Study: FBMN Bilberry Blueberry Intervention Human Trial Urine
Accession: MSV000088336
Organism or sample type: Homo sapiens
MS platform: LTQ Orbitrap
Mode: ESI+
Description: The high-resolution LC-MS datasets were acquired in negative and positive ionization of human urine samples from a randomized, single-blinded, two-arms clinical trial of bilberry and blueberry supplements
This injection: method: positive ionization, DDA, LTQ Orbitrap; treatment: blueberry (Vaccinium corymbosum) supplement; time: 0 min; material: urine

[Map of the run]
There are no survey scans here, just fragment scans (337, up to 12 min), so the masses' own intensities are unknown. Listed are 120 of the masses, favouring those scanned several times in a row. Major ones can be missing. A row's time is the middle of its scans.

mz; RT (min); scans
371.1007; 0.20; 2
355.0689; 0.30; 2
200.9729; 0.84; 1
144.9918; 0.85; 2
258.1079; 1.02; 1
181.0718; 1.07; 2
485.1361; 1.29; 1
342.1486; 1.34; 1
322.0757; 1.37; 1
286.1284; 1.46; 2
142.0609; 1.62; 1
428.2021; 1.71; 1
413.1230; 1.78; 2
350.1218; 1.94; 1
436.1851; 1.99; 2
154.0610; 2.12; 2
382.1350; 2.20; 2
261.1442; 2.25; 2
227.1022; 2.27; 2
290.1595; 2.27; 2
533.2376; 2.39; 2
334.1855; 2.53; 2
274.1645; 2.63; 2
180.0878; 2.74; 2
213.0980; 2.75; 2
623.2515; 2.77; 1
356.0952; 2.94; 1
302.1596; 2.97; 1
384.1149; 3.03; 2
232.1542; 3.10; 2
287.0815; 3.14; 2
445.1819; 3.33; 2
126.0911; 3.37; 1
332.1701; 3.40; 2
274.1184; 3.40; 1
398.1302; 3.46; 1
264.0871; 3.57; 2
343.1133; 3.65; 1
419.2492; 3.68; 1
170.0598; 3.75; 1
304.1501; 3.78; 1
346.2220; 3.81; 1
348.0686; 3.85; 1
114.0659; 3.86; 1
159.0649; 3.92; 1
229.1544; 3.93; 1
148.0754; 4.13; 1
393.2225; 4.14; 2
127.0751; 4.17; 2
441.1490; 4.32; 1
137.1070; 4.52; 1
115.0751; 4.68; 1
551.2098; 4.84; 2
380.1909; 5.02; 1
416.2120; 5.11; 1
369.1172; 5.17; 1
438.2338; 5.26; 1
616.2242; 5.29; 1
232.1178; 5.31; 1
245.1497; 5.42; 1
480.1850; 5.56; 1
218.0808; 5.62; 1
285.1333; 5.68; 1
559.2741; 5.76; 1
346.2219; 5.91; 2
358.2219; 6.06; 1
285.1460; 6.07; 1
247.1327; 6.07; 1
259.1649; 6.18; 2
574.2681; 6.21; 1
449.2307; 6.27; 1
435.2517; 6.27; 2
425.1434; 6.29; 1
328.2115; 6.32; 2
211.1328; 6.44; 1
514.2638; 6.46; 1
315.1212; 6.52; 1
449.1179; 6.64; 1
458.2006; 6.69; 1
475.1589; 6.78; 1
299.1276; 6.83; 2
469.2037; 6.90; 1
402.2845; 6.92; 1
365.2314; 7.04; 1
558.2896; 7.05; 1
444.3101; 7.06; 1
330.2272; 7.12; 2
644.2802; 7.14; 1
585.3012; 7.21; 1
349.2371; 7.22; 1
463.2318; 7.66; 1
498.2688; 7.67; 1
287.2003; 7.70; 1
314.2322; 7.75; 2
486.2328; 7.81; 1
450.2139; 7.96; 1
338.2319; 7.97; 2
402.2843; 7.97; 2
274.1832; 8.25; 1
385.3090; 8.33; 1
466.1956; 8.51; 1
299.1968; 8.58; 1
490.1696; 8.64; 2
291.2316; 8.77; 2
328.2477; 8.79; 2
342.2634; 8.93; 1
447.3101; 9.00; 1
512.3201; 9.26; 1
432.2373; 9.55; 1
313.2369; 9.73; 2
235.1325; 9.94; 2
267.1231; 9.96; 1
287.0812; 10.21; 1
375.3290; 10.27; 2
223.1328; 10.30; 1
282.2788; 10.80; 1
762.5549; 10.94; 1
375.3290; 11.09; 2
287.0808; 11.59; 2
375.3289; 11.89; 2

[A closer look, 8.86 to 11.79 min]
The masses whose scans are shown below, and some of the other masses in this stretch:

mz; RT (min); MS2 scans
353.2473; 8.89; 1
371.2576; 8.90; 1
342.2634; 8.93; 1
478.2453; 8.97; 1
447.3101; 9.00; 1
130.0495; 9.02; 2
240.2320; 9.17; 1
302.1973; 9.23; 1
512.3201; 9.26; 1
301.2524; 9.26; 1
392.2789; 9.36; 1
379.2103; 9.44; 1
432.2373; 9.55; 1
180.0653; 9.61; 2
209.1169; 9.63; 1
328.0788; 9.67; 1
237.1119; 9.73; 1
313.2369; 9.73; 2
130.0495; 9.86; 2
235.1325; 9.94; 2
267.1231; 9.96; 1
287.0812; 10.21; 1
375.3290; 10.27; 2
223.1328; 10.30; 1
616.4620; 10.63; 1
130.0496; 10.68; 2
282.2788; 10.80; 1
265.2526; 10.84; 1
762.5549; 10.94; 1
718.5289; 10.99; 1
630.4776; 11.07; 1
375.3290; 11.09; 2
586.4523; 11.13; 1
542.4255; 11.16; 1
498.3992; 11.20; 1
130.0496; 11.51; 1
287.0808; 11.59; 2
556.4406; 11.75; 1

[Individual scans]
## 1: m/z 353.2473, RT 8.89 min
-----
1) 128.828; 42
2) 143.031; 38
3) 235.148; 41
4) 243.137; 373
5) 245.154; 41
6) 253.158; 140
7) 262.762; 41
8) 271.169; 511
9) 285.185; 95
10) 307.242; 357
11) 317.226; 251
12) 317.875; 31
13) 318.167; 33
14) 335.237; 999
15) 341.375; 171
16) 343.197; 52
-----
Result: Assigned product ions: 335.237 C24H31O+, 271.169 C18H23O2+. Ion formula C24H33O2+; adduct and structure open. Estimated probability 0.97. Class: Steroids and steroid derivatives.

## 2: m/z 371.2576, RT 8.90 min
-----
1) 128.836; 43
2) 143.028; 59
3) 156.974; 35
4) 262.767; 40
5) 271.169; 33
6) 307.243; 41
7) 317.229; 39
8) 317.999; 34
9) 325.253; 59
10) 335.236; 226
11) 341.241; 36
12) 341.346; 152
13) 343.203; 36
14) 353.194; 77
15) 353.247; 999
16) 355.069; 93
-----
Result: Assigned ions: 353.247 C24H33O2+, 335.236 C24H31O+. Ion formula C24H35O3+; adduct and structure open. Estimated probability 0.99.

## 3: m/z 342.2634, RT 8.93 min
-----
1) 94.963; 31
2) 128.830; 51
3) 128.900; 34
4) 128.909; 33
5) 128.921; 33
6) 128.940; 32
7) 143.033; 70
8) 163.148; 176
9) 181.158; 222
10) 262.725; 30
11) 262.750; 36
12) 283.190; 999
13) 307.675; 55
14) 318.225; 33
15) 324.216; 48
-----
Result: Mass differences fit C3H9N to 283.190. Ion formula C19H36NO4+; adduct and structure open. A better scan would help confirm this. Estimated probability 0.93.

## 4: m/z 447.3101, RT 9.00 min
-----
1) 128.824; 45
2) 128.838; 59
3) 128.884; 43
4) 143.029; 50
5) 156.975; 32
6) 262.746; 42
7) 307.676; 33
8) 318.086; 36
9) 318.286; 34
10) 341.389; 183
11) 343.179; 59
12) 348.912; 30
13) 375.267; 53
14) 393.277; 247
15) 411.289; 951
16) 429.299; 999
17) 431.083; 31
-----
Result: Mass differences fit H2O to 429.299, 2 H2O to 411.289, 3 H2O to 393.277. Assigned ions: 429.299 C27H41O4+, 411.289 C27H39O3+, 393.277 C27H37O2+, 375.267 C27H35O+. Likely formula C27H42O5 ([M+H]+, ion C27H43O5+). Estimated probability 0.86. Class: Steroids and steroid derivatives.
Possible structures for C27H42O5 [M+H]+ (probability): CC(CCC(=O)O)C1CCC2(C)C3C(=O)CC4C(C)(C)C(O)CCC4(C)C3C(=O)CC12C: 0.19 | none of these: 0.81

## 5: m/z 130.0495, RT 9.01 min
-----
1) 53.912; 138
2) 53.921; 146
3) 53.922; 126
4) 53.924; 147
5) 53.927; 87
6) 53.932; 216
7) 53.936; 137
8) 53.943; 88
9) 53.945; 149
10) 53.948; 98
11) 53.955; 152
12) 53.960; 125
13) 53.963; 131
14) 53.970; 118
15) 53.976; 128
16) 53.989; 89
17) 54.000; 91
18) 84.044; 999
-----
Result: Mass differences fit CH2O2 to 84.044. Ion formula C5H8NO3+; adduct and structure open. A better scan would help confirm this. Some main peaks are unassigned, so the spectrum may be mixed.

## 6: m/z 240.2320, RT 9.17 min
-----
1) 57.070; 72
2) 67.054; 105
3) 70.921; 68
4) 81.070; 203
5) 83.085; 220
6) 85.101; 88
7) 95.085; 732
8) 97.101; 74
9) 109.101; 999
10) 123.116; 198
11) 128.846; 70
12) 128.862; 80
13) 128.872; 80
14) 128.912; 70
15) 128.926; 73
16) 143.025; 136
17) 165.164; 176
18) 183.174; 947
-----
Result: Assigned ions: 183.174 C12H23O+, 109.101 C8H13+, 95.085 C7H11+. Best ion formula, uncertain: C15H30NO+. Estimated probability 0.60.

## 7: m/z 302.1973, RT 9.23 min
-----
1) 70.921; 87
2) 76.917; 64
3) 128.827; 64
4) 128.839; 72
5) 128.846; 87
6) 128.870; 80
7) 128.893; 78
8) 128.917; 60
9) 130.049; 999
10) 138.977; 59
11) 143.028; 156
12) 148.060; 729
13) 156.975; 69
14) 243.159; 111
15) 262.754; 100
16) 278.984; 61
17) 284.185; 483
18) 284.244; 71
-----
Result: Mass differences fit H2O to 284.185. No formula scored well. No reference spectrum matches.

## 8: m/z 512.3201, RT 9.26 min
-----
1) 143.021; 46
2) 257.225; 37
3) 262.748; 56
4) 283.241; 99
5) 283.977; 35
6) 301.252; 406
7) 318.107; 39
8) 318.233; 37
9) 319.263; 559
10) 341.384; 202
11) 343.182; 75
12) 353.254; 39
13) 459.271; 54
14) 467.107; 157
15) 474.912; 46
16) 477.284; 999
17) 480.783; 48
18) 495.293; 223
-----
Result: Mass differences fit NH3 to 495.293, H2O + NH3 to 477.284. Ranked ion formulas (unconfirmed): C27H46NO8+, score 0.38. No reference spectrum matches.

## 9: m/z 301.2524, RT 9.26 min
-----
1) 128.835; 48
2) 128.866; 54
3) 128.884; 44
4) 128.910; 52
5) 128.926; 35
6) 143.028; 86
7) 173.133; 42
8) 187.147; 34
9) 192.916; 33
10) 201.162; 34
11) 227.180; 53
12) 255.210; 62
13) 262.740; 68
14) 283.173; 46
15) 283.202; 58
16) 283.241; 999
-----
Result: Mass differences fit H2O to 283.241. Peaks explained: 283.241 C21H31+, 255.210 C19H27+, 227.180 C17H23+. Ion formula C21H33O+; adduct and structure open. Estimated probability 0.91.

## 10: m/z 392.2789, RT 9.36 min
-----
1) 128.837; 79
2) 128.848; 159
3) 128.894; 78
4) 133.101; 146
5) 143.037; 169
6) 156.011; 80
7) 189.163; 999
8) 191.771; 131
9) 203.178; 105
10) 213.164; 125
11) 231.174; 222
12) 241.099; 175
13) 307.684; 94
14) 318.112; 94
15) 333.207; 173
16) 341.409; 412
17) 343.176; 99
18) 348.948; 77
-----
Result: Assigned ions: 231.174 C16H23O+, 189.163 C14H21+, 133.101 C10H13+. Ion formula C23H38NO4+; adduct and structure open. Estimated probability 0.97.

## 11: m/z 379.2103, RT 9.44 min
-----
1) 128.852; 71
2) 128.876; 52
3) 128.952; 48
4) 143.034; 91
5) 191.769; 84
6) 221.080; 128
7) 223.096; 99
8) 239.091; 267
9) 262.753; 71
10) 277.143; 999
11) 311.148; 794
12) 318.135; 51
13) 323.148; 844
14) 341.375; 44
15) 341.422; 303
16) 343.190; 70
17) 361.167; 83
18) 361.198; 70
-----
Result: Mass differences fit C4H8 to 323.148, C5H8 to 311.148. Ranked ion formulas (unconfirmed): C21H31O6+, score 0.81. Top candidate: [M+H]+ of C21H30O6. If C21H31O6+: fragment formulas: 323.148 C17H23O6+, 311.148 C16H23O6+, 277.143 C16H21O4+, 239.091 C12H15O5+. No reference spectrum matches.

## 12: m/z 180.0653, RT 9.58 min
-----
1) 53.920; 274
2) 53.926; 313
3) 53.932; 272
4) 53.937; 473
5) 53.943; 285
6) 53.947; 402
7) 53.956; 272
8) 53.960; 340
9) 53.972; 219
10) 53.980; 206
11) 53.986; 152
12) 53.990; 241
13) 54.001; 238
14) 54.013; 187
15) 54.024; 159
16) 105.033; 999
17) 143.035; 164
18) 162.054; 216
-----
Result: Mass differences fit H2O to 162.054, C2H5NO2 to 105.033. Ion formula C9H10NO3+; adduct and structure open. A better scan would help confirm this. Some main peaks are unassigned, so the spectrum may be mixed.

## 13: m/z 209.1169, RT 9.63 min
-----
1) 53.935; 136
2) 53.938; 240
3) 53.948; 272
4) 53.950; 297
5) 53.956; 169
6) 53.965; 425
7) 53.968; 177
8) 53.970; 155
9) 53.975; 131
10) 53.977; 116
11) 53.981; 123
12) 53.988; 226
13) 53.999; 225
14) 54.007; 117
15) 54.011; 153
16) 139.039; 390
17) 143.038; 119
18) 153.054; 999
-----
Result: Mass differences fit C4H8 to 153.054. Ion formula C12H17O3+; adduct and structure open. A better scan would help confirm this. Some main peaks are unassigned, so the spectrum may be mixed.

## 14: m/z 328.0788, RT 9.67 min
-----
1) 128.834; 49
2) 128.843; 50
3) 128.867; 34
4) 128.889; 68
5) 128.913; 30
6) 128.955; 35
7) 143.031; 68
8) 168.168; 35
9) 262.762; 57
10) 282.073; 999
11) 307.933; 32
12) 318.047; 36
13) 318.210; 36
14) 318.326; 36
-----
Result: Mass differences fit CH2O2 to 282.073. Likely Fluazifop, CC(Oc1ccc(Oc2ccc(C(F)(F)F)cn2)cc1)C(=O)O (C15H12F3NO4, [M+H]+). Estimated probability 0.87.
Possible structures for C15H12F3NO4 [M+H]+ (probability): Fluazifop, CC(Oc1ccc(Oc2ccc(C(F)(F)F)cn2)cc1)C(=O)O: 0.87 | none of these: 0.13

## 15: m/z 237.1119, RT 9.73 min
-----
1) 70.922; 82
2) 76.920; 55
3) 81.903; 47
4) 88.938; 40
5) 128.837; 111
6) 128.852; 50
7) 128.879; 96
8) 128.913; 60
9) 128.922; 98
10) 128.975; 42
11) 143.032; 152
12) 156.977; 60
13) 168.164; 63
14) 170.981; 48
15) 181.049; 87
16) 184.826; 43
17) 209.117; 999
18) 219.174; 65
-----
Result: Mass differences fit CO to 209.117. Assigned ions: 209.117 C12H17O3+, 181.049 C9H9O4+. Best ion formula, uncertain: C13H17O4+. Estimated probability 0.70.

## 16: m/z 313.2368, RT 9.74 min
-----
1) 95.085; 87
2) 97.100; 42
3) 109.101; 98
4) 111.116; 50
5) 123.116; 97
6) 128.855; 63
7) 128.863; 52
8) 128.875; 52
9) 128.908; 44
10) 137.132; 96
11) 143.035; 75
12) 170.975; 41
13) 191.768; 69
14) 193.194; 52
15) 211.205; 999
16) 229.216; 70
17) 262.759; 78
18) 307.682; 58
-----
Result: Peaks explained: 211.205 C14H27O+, 109.101 C8H13+. Likely formula C18H32O4 ([M+H]+, ion C18H33O4+). Estimated probability 0.75.

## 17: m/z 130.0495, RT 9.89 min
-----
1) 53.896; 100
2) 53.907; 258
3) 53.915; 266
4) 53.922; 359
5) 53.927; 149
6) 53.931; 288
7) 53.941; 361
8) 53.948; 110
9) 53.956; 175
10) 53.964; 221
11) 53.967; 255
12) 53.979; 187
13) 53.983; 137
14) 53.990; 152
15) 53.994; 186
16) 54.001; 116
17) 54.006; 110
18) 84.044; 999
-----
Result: Mass differences fit CH2O2 to 84.044. Likely formula C5H7NO3 ([M+H]+, ion C5H8NO3+). Some main peaks are unassigned, so the spectrum may be mixed.

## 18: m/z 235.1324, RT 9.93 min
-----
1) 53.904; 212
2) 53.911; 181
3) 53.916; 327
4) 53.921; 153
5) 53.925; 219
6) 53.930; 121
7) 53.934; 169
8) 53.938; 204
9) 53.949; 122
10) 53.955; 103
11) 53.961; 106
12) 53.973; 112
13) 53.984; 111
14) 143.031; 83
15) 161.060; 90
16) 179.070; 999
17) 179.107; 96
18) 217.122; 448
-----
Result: Mass differences fit H2O to 217.122, C4H8 to 179.070. Peaks explained: 217.122 C14H17O2+, 179.107 C11H15O2+, 179.070 C10H11O3+, 161.060 C10H9O2+. Likely formula C14H18O3 ([M+H]+, ion C14H19O3+). Some main peaks are unassigned, so the spectrum may be mixed.

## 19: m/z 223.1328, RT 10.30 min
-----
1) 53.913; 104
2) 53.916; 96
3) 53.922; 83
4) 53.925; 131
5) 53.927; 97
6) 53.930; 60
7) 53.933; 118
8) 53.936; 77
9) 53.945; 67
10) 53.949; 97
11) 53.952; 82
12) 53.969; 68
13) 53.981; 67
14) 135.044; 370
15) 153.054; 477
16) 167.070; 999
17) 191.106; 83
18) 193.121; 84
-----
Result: Assigned ions: 167.070 C9H11O3+, 153.054 C8H9O3+. Ion formula C13H19O3+; adduct and structure open. Estimated probability 0.99.

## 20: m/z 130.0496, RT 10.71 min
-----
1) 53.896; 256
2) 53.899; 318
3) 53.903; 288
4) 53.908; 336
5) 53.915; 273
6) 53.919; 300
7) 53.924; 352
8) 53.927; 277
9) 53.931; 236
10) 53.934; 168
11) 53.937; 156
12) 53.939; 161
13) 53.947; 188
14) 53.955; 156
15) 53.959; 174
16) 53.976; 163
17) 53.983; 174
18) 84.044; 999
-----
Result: Mass differences fit CH2O2 to 84.044. Best ion formula, uncertain: C5H8NO3+. The call may need more than this one scan. Some main peaks are unassigned, so the spectrum may be mixed.

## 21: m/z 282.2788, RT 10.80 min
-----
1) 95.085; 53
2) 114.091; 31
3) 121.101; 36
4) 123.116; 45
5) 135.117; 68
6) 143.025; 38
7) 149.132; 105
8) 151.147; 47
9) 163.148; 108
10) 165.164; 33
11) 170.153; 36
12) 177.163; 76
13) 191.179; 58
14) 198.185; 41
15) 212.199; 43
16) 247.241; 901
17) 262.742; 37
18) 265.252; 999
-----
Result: Assigned product ions: 265.252 C18H33O+, 247.241 C18H31+. Ion formula C18H36NO+; adduct and structure open. Estimated probability 1.00.

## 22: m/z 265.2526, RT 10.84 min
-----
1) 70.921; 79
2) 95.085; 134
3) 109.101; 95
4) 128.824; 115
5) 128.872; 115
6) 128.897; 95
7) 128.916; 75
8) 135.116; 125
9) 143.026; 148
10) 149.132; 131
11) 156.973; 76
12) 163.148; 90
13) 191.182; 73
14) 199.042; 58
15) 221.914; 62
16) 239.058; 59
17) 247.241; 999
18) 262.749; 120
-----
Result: Assigned ions: 247.241 C18H31+, 149.132 C11H17+, 95.085 C7H11+. Ion formula C18H33O+; adduct and structure open. Estimated probability 1.00.

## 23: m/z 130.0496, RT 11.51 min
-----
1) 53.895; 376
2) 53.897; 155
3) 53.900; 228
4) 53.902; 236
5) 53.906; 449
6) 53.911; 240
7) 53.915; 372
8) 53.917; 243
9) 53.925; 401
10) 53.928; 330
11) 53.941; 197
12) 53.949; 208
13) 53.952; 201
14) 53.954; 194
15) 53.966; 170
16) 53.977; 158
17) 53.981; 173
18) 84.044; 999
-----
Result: Mass differences fit CH2O2 to 84.044. Best ion formula, uncertain: C5H8NO3+. The call may need more than this one scan. Some main peaks are unassigned, so the spectrum may be mixed.

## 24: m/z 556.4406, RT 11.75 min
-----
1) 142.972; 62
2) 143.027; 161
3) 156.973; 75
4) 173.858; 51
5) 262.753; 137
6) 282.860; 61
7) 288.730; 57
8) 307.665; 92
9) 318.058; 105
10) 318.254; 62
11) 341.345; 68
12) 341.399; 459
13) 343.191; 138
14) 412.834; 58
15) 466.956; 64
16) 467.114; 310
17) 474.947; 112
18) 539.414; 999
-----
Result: Mass differences fit NH3 to 539.414. Best ion formula, uncertain: C28H62NO9+.

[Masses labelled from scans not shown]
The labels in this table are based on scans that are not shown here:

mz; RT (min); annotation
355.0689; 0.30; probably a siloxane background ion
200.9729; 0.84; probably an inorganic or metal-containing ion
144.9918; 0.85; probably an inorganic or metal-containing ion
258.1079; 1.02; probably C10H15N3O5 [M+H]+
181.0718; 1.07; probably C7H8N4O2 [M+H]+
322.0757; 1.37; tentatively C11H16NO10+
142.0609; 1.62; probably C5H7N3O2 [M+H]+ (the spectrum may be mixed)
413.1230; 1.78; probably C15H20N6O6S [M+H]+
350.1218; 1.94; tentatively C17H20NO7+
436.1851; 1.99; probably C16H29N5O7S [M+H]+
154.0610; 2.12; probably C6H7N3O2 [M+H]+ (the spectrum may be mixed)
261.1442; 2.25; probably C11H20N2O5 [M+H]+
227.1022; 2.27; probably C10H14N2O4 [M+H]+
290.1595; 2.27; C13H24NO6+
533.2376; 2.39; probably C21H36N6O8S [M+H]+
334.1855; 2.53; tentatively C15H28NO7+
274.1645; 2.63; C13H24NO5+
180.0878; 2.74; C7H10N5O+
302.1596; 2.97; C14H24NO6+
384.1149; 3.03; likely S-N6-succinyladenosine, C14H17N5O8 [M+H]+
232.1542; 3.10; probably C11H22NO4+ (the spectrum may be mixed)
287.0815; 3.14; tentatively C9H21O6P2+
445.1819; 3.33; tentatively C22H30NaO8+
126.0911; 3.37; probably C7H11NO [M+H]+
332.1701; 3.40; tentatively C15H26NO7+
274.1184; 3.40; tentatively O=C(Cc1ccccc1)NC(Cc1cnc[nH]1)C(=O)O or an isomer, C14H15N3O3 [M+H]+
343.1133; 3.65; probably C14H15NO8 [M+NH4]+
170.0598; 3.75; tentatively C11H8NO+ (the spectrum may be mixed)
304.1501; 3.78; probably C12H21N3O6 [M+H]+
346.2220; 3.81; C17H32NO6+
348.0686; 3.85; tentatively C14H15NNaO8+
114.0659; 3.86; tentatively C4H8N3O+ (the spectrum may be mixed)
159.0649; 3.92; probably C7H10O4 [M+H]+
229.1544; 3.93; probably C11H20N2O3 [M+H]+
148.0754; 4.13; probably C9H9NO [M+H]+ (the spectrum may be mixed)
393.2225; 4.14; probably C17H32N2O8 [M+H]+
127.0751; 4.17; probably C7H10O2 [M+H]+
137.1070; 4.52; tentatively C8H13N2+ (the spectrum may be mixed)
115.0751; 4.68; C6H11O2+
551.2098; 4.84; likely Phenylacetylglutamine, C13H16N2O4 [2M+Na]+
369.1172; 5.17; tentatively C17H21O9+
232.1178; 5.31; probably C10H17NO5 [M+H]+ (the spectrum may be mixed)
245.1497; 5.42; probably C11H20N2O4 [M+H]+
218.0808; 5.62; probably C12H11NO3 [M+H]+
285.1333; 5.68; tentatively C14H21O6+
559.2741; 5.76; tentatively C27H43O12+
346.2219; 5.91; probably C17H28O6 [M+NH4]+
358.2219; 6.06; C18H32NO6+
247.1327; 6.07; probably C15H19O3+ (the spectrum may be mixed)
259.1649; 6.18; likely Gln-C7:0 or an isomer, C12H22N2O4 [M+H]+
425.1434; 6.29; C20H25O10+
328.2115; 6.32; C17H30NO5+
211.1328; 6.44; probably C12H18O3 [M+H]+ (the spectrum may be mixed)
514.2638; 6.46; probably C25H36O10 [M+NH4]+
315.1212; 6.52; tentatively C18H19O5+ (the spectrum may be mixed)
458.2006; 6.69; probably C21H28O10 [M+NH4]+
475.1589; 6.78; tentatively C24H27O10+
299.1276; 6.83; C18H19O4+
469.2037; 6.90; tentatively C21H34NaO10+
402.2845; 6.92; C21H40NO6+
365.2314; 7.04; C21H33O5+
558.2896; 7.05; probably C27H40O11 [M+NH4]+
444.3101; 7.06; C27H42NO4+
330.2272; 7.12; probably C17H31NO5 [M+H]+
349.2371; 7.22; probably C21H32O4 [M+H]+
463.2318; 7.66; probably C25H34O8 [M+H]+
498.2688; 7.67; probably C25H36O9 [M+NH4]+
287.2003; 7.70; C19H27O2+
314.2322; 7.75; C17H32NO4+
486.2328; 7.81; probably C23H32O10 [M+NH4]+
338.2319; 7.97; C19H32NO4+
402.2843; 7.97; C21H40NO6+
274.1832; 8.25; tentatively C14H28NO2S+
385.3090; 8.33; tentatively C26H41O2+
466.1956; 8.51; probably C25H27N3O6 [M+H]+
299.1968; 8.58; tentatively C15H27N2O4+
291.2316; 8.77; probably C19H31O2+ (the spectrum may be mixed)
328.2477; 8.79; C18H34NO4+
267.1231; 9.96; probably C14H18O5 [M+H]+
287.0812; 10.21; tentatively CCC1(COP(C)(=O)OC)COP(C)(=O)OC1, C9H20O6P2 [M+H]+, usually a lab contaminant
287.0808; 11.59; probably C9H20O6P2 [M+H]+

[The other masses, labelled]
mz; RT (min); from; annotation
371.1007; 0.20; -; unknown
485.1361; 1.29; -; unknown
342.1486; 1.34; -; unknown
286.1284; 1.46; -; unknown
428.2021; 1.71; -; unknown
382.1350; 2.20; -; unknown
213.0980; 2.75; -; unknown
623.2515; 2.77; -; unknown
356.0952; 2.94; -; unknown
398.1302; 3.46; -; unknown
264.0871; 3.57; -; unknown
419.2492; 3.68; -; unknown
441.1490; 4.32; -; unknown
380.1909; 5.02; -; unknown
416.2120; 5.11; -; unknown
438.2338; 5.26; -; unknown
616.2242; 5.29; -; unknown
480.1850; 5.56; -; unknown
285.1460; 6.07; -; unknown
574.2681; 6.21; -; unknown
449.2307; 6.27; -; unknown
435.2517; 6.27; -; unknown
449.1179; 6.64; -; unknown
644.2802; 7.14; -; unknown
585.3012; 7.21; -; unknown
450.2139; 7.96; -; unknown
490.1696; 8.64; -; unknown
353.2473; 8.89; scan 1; C24H33O2+
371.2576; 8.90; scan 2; C24H35O3+
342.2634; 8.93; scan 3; probably C19H36NO4+
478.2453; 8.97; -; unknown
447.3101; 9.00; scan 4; probably C27H42O5 [M+H]+
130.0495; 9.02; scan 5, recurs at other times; probably C5H8NO3+ (the spectrum may be mixed) (perhaps background, or a peak's tail)
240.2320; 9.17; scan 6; tentatively C15H30NO+
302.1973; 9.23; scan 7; unknown
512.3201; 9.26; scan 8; unknown
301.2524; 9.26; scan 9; C21H33O+
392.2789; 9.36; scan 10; C23H38NO4+
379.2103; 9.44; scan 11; unknown
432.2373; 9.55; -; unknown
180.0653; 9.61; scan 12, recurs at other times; probably C9H10NO3+ (the spectrum may be mixed) (perhaps background, or a peak's tail)
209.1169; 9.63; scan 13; probably C12H17O3+ (the spectrum may be mixed)
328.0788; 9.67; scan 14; likely Fluazifop, C15H12F3NO4 [M+H]+
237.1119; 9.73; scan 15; tentatively C13H17O4+
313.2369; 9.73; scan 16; probably C18H32O4 [M+H]+
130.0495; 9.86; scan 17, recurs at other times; probably C5H7NO3 [M+H]+ (the spectrum may be mixed) (perhaps background, or a peak's tail)
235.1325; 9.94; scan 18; probably C14H18O3 [M+H]+ (the spectrum may be mixed)
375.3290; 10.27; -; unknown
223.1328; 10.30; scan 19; C13H19O3+
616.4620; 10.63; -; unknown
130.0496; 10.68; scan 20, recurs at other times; tentatively C5H8NO3+ (the spectrum may be mixed) (perhaps background, or a peak's tail)
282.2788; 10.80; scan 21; C18H36NO+
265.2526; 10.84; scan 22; C18H33O+
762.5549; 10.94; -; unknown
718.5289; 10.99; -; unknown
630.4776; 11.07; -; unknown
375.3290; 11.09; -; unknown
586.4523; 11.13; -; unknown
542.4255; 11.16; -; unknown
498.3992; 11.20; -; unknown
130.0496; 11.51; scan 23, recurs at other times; tentatively C5H8NO3+ (the spectrum may be mixed) (perhaps background, or a peak's tail)
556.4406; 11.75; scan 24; tentatively C28H62NO9+
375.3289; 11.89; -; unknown